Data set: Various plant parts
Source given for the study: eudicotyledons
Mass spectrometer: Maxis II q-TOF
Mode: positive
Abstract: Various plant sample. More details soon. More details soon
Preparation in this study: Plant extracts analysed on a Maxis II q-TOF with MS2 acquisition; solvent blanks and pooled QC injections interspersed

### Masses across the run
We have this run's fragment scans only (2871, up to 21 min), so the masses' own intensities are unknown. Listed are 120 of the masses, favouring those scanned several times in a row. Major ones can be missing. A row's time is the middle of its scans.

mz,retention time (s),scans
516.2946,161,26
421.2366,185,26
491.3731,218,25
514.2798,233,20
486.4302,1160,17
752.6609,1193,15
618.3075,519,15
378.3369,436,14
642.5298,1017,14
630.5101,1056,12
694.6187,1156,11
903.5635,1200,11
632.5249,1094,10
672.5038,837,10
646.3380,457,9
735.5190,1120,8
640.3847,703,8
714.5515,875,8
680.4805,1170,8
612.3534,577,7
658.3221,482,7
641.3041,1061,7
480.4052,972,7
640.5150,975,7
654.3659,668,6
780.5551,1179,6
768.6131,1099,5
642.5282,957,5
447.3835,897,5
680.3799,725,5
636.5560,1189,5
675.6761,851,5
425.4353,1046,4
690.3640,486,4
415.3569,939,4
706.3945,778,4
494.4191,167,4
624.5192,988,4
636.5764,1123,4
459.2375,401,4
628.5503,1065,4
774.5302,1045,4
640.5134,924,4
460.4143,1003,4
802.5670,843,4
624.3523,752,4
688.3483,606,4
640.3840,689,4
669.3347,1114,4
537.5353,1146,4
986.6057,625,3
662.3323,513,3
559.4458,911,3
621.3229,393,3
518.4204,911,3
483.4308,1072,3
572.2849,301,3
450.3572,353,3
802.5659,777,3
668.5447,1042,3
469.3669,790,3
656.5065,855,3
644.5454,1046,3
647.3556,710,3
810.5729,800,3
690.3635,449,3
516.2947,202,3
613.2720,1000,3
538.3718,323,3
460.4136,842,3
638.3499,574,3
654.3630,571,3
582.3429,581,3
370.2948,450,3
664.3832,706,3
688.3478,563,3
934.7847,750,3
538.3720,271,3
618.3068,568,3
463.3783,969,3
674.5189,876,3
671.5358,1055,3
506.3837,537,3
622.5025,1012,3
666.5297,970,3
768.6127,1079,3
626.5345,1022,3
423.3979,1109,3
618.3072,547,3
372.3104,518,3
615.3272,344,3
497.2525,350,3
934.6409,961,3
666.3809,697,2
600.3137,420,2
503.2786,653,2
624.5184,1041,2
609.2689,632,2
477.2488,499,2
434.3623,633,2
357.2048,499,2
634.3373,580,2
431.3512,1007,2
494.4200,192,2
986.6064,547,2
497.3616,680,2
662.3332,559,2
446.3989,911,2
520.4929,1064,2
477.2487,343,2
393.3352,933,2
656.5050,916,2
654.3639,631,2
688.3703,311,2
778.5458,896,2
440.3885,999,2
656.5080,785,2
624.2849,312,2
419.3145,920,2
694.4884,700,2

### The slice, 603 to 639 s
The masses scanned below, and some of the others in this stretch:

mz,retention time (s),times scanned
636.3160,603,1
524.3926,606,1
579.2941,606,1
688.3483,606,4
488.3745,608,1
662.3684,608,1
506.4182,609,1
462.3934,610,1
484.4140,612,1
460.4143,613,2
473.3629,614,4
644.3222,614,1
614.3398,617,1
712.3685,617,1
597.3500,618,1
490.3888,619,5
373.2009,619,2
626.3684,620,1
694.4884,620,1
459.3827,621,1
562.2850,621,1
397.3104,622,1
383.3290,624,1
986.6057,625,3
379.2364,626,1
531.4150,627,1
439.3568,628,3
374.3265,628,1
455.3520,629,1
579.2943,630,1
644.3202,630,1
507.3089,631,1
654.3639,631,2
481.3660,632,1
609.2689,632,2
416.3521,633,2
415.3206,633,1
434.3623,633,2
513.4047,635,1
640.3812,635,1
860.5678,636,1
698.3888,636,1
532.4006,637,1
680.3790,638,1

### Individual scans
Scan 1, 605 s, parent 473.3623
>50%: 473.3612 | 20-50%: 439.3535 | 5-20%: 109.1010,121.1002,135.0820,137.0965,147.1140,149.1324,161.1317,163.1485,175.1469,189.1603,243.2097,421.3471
Ion formula C30H49O4+; adduct and structure open.

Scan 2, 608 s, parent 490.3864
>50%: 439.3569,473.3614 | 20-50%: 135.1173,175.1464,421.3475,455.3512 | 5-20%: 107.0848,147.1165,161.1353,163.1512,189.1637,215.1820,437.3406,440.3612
Ion formula probably C30H52NO4+.
Peaks:
107.0848 = C8H11+
135.1173 = C10H15+
147.1165 = C11H15+
175.1464 = C13H19+
189.1637 = C14H21+
437.3406 = C30H45O2+ (2 H2O + NH3 lost)
455.3512 = C30H47O3+ (H2O + NH3 lost)
473.3614 = C30H49O4+ (NH3 lost)

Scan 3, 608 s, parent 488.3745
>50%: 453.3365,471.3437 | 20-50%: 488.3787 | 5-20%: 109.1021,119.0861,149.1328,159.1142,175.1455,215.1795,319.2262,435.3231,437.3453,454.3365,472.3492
C30H50NO4+; most likely C30H46O4 as [M+NH4]+. No structure assigned.
Peaks:
119.0861 = C9H11+
149.1328 = C11H17+
215.1795 = C16H23+
319.2262 = C20H31O3+
435.3231 = C30H43O2+ (2 H2O + NH3 lost)
453.3365 = C30H45O3+ (H2O + NH3 lost)
471.3437 = C30H47O4+ (NH3 lost)

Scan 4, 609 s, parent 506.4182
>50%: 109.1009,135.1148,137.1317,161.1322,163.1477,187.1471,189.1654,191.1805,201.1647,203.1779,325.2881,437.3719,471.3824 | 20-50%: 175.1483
Ion formula probably C31H56NO4+.
Peaks:
109.1009 = C8H13+
137.1317 = C10H17+
161.1322 = C12H17+
163.1477 = C12H19+
175.1483 = C13H19+
187.1471 = C14H19+
203.1779 = C15H23+
471.3824 = C31H51O3+ (H2O + NH3 lost)

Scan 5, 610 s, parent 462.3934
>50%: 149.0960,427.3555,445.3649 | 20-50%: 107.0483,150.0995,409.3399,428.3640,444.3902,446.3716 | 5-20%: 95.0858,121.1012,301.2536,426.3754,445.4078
Ion formula C29H52NO3+; adduct and structure open.
Peaks:
95.0858 = C7H11+
107.0483 = C7H7O+
149.0960 = C10H13O+
427.3555 = C29H47O2+ (H2O + NH3 lost)
428.3640 = C29H48O2+•
445.3649 = C29H49O3+ (NH3 lost)
446.3716 = C29H50O3+•

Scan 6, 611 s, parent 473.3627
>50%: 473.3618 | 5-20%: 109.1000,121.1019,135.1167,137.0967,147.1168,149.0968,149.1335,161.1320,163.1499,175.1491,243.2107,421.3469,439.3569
C30H49O4+; most likely C30H48O4 as [M+H]+. No structure assigned.
Peaks:
109.1000 = C8H13+
135.1167 = C10H15+
137.0967 = C9H13O+
147.1168 = C11H15+
161.1320 = C12H17+
243.2107 = C18H27+
473.3618 = precursor

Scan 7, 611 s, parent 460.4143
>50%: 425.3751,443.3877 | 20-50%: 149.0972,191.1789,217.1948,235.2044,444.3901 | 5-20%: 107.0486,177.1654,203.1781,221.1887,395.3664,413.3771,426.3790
C30H54NO2+; most likely C30H50O2 as [M+NH4]+. No structure assigned.
Peaks:
107.0486 = C7H7O+
191.1789 = C14H23+
203.1781 = C15H23+
217.1948 = C16H25+
221.1887 = C15H25O+
235.2044 = C16H27O+
395.3664 = C29H47+
413.3771 = C29H49O+ (CH5NO lost)
425.3751 = C30H49O+ (H2O + NH3 lost)
443.3877 = C30H51O2+ (NH3 lost)

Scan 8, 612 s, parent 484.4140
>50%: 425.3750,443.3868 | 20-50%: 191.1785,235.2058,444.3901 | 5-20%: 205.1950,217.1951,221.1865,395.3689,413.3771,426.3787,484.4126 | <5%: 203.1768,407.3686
Ion formula probably C32H54NO2+.
Peaks:
191.1785 = C14H23+
205.1950 = C15H25+
217.1951 = C16H25+
235.2058 = C16H27O+
413.3771 = C29H49O+ (C3H5NO lost)
425.3750 = C30H49O+ (C2H5NO lost)
443.3868 = C30H51O2+ (C2H3N lost)
484.4126 = precursor

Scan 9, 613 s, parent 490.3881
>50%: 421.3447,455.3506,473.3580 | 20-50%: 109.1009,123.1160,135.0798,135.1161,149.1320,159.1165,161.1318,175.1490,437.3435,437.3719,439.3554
Ion formula C30H52NO4+; adduct and structure open.
Peaks:
109.1009 = C8H13+
123.1160 = C9H15+
135.0798 = C9H11O+
135.1161 = C10H15+
149.1320 = C11H17+
159.1165 = C12H15+
161.1318 = C12H17+
455.3506 = C30H47O3+ (H2O + NH3 lost)
473.3580 = C30H49O4+ (NH3 lost)

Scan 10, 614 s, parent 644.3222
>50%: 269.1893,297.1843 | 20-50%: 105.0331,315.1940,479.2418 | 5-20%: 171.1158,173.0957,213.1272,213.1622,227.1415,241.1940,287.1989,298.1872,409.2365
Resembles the [M+NH4]+ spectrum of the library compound (CC(=O)OC12CC(C)C(OC(=O)c3ccccc3)C1C=C(C)C(OC(=O)c1ccccc1)CC(=O)C(C)(C)C=CC(C)C2=O, m/z 618.3061); the precursor differs by +C2H2. So [M+NH4]+ of C38H42O8. The link is tentative.
Peaks:
105.0331 = C7H5O+
171.1158 = C13H15+
173.0957 = C12H13O+
213.1272 = C15H17O+
213.1622 = C16H21+
227.1415 = C16H19O+
241.1940 = C18H25+
269.1893 = C19H25O+
287.1989 = C19H27O2+
297.1843 = C20H25O2+
315.1940 = C20H27O3+
409.2365 = C26H33O4+
479.2418 = C29H35O6+

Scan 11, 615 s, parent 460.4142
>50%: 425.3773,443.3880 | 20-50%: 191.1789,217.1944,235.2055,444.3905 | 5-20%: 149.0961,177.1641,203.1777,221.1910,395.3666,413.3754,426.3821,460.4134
Ion formula C30H54NO2+; adduct and structure open.
Peaks:
149.0961 = C10H13O+
177.1641 = C13H21+
191.1789 = C14H23+
203.1777 = C15H23+
217.1944 = C16H25+
235.2055 = C16H27O+
395.3666 = C29H47+
413.3754 = C29H49O+ (CH5NO lost)
425.3773 = C30H49O+ (H2O + NH3 lost)
443.3880 = C30H51O2+ (NH3 lost)
460.4134 = precursor

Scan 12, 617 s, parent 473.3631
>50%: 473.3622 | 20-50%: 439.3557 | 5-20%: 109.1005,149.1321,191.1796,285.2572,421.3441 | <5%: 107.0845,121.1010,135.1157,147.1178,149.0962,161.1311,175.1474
Ion formula C30H49O4+; adduct and structure open.
Peaks:
107.0845 = C8H11+
109.1005 = C8H13+
135.1157 = C10H15+
149.0962 = C10H13O+
149.1321 = C11H17+
161.1311 = C12H17+
175.1474 = C13H19+
191.1796 = C14H23+
285.2572 = C21H33+
473.3622 = precursor

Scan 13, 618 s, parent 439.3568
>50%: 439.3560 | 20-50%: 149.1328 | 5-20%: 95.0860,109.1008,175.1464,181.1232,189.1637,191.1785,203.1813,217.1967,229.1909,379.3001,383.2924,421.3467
Ion formula C30H47O2+; adduct and structure open.
Peaks:
95.0860 = C7H11+
109.1008 = C8H13+
149.1328 = C11H17+
175.1464 = C13H19+
189.1637 = C14H21+
191.1785 = C14H23+
379.3001 = C27H39O+ (C3H8O lost)
383.2924 = C26H39O2+ (C4H8 lost)
421.3467 = C30H45O+ (H2O lost)
439.3560 = precursor

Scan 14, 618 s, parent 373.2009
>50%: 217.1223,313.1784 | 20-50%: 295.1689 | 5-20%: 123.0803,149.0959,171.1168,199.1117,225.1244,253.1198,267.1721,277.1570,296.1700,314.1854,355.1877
Ion formula C22H29O5+; adduct and structure open.
Peaks:
123.0803 = C8H11O+
149.0959 = C10H13O+
171.1168 = C13H15+
199.1117 = C14H15O+
217.1223 = C14H17O2+
253.1198 = C17H17O2+
267.1721 = C19H23O+
277.1570 = C20H21O+
295.1689 = C20H23O2+ (C2H6O3 lost)
313.1784 = C20H25O3+ (C2H4O2 lost)
314.1854 = C20H26O3+•
355.1877 = C22H27O4+ (H2O lost)

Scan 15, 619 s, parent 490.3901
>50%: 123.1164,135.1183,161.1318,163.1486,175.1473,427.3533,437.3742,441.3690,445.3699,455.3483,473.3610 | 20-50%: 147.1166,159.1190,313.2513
Ion formula probably C30H52NO4+.
Peaks:
123.1164 = C9H15+
147.1166 = C11H15+
161.1318 = C12H17+
163.1486 = C12H19+
175.1473 = C13H19+
313.2513 = C22H33O+
427.3533 = C29H47O2+ (CH5NO2 lost)
455.3483 = C30H47O3+ (H2O + NH3 lost)
473.3610 = C30H49O4+ (NH3 lost)

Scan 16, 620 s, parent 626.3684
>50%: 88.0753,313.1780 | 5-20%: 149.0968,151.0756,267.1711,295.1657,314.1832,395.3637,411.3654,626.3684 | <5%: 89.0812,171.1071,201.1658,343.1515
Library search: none. Formula: undetermined. Fragments with one fitting formula: 151.0756 C9H11O2+, 88.0753 C4H10NO+.

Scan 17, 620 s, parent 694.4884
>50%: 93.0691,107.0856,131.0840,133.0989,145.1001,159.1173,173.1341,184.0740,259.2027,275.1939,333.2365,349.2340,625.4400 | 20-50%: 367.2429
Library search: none. Formula: undetermined. Fragments with one fitting formula: 159.1173 C12H15+, 145.1001 C11H13+, 107.0856 C8H11+, 93.0691 C7H9+.

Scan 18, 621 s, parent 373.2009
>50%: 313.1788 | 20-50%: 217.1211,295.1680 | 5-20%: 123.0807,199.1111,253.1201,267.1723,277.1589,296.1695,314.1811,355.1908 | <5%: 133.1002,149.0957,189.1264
C22H29O5+; most likely C22H28O5 as [M+H]+. No structure assigned.
Peaks:
123.0807 = C8H11O+
149.0957 = C10H13O+
189.1264 = C13H17O+
199.1111 = C14H15O+
217.1211 = C14H17O2+
253.1201 = C17H17O2+
267.1723 = C19H23O+
277.1589 = C20H21O+
295.1680 = C20H23O2+ (C2H6O3 lost)
313.1788 = C20H25O3+ (C2H4O2 lost)
355.1908 = C22H27O4+ (H2O lost)

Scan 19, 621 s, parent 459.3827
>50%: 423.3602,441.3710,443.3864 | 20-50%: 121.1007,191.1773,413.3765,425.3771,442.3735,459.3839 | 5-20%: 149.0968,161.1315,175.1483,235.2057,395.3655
Ion formula C30H51O3+; adduct and structure open.
Peaks:
161.1315 = C12H17+
175.1483 = C13H19+
235.2057 = C16H27O+
395.3655 = C29H47+ (CH2O2 + H2O lost)
413.3765 = C29H49O+ (CH2O2 lost)
423.3602 = C30H47O+ (2 H2O lost)
441.3710 = C30H49O2+ (H2O lost)
459.3839 = precursor

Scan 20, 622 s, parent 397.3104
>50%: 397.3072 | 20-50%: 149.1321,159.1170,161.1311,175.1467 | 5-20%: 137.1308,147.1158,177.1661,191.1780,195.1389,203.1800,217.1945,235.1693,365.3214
Ion formula probably C27H41O2+.
Peaks:
147.1158 = C11H15+
149.1321 = C11H17+
159.1170 = C12H15+
161.1311 = C12H17+
175.1467 = C13H19+
191.1780 = C14H23+
203.1800 = C15H23+
217.1945 = C16H25+
235.1693 = C15H23O2+
397.3072 = precursor

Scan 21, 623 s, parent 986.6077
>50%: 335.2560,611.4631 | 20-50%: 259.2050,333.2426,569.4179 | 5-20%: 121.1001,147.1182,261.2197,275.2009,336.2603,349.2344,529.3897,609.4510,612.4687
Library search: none. Formula: undetermined.

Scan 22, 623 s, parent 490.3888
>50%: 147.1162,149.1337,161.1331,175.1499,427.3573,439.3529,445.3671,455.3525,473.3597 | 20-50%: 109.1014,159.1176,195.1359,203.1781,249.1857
C30H52NO4+; most likely C30H48O4 as [M+NH4]+. No structure assigned.
Peaks:
109.1014 = C8H13+
147.1162 = C11H15+
203.1781 = C15H23+
427.3573 = C29H47O2+ (CH5NO2 lost)
445.3671 = C29H49O3+ (CH3NO lost)
455.3525 = C30H47O3+ (H2O + NH3 lost)
473.3597 = C30H49O4+ (NH3 lost)

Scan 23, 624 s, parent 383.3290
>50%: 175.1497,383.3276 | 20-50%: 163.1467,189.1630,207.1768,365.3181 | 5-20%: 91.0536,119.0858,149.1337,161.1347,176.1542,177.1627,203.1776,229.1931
Ion formula probably C27H43O+. A better scan would help confirm this.

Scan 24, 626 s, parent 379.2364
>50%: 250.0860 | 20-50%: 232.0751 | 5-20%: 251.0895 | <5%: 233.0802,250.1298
[M+NH4]+ of C24H27NO2; best candidate, uncertain: Octocrylene, CCCCC(CC)COC(=O)C(C#N)=C(c1ccccc1)c1ccccc1. Class: Benzene and substituted derivatives.
Peaks:
250.0860 = C16H12NO2+
Ranked candidates for C24H27NO2 [M+NH4]+:
Octocrylene, CCCCC(CC)COC(=O)C(C#N)=C(c1ccccc1)c1ccccc1 (57%)
octan-2-yl 2-cyano-3,3-diphenylprop-2-enoate, CCCCCCC(C)OC(=O)C(C#N)=C(c1ccccc1)c1ccccc1 (4%)
none of these (39%)

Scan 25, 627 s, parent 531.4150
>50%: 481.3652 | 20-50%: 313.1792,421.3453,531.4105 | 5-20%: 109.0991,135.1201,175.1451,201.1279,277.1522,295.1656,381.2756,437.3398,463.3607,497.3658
Ion formula C32H55N2O4+; adduct and structure open. Another ion of the same compound would help confirm this.

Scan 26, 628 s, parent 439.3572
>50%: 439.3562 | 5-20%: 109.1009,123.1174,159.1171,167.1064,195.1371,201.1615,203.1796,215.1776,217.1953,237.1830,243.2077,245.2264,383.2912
Ion formula C30H47O2+; adduct and structure open.
Peaks:
109.1009 = C8H13+
123.1174 = C9H15+
159.1171 = C12H15+
167.1064 = C10H15O2+
195.1371 = C12H19O2+
203.1796 = C15H23+
215.1776 = C16H23+
217.1953 = C16H25+
237.1830 = C15H25O2+
245.2264 = C18H29+
383.2912 = C26H39O2+ (C4H8 lost)
439.3562 = precursor

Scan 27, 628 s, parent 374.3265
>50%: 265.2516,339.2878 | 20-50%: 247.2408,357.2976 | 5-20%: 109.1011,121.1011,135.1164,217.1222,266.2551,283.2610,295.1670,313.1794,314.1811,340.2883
[M+NH4]+ of MG 18:1, C21H40O4.
Peaks:
109.1011 = C8H13+
135.1164 = C10H15+
247.2408 = C18H31+
265.2516 = C18H33O+
283.2610 = C18H35O2+ (C3H9NO2 lost)
339.2878 = C21H39O3+ (H2O + NH3 lost)
357.2976 = C21H41O4+ (NH3 lost)

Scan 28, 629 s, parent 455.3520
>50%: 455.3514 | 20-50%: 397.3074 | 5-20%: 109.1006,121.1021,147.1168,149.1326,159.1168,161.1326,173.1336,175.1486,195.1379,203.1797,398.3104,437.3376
Ion formula C30H47O3+; adduct and structure open.
Peaks:
109.1006 = C8H13+
147.1168 = C11H15+
149.1326 = C11H17+
159.1168 = C12H15+
161.1326 = C12H17+
175.1486 = C13H19+
195.1379 = C12H19O2+
203.1797 = C15H23+
397.3074 = C27H41O2+ (C3H6O lost)
437.3376 = C30H45O2+ (H2O lost)
455.3514 = precursor

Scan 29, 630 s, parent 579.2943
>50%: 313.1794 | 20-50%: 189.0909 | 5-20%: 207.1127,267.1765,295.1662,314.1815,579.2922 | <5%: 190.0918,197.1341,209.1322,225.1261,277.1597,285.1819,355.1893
Ion formula probably C34H43O8+.
Peaks:
189.0909 = C12H13O2+
225.1261 = C16H17O+
313.1794 = C20H25O3+
355.1893 = C22H27O4+
579.2922 = precursor

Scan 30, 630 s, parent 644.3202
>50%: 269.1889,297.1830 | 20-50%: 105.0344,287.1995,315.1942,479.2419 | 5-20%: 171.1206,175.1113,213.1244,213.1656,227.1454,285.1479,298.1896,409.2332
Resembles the [M+NH4]+ spectrum of a known compound (CC(=O)OC12CC(C)C(OC(=O)c3ccccc3)C1C=C(C)C(OC(=O)c1ccccc1)CC(=O)C(C)(C)C=CC(C)C2=O, m/z 618.3061); the precursor differs by +C2H2. Ion C38H46NO8+, neutral C38H42O8. The link is tentative.
Peaks:
175.1113 = C12H15O+
269.1889 = C19H25O+
287.1995 = C19H27O2+
297.1830 = C20H25O2+
315.1942 = C20H27O3+
409.2332 = C26H33O4+
479.2419 = C29H35O6+

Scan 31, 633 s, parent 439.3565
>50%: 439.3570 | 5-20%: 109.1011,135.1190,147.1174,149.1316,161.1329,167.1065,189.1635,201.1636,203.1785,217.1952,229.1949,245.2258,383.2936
Ion formula C30H47O2+; adduct and structure open.
Peaks:
109.1011 = C8H13+
147.1174 = C11H15+
149.1316 = C11H17+
161.1329 = C12H17+
167.1065 = C10H15O2+
189.1635 = C14H21+
201.1636 = C15H21+
203.1785 = C15H23+
217.1952 = C16H25+
229.1949 = C17H25+
245.2258 = C18H29+
383.2936 = C26H39O2+ (C4H8 lost)
439.3570 = precursor

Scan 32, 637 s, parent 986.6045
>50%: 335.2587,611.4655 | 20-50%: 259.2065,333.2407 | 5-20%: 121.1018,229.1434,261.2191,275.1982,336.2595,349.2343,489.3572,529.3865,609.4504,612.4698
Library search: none. Formula: undetermined.

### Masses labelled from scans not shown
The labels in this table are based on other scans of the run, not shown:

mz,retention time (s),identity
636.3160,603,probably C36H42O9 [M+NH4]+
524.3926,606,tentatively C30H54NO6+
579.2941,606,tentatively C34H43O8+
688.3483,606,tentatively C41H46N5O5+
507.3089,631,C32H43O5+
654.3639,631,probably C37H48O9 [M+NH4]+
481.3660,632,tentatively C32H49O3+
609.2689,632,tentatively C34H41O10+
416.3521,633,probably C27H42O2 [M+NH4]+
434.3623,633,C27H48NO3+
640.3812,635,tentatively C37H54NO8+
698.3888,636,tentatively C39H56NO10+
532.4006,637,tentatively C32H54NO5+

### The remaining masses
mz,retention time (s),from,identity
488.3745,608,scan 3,probably C30H46O4 [M+NH4]+
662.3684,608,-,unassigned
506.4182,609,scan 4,tentatively C31H56NO4+
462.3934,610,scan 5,C29H52NO3+
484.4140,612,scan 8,tentatively C32H54NO2+
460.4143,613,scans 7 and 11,probably C30H50O2 [M+NH4]+
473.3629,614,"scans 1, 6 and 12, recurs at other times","probably C30H48O4 [M+H]+ (perhaps background, or a peak's tail)"
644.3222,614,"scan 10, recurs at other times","probably C38H42O8 [M+NH4]+ (perhaps background, or a peak's tail)"
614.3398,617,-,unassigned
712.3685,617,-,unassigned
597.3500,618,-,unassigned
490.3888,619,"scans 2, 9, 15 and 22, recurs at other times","probably C30H48O4 [M+NH4]+ (perhaps background, or a peak's tail)"
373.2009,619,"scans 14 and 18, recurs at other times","probably C22H28O5 [M+H]+ (perhaps background, or a peak's tail)"
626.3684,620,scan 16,unassigned
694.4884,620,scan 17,unassigned
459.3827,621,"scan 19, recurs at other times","C30H51O3+ (perhaps background, or a peak's tail)"
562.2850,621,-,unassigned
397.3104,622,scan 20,tentatively C27H41O2+
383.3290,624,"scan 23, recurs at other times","tentatively C27H43O+ (perhaps background, or a peak's tail)"
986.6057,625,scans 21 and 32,unassigned
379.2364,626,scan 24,"tentatively Octocrylene, C24H27NO2 [M+NH4]+, usually a lab contaminant"
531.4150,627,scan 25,probably C32H55N2O4+
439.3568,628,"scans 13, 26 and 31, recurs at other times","C30H47O2+ (perhaps background, or a peak's tail)"
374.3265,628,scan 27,"MG 18:1, C21H40O4 [M+NH4]+"
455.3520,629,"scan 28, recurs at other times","C30H47O3+ (perhaps background, or a peak's tail)"
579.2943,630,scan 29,tentatively C34H43O8+
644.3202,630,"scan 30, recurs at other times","probably C38H42O8 [M+NH4]+ (perhaps background, or a peak's tail)"
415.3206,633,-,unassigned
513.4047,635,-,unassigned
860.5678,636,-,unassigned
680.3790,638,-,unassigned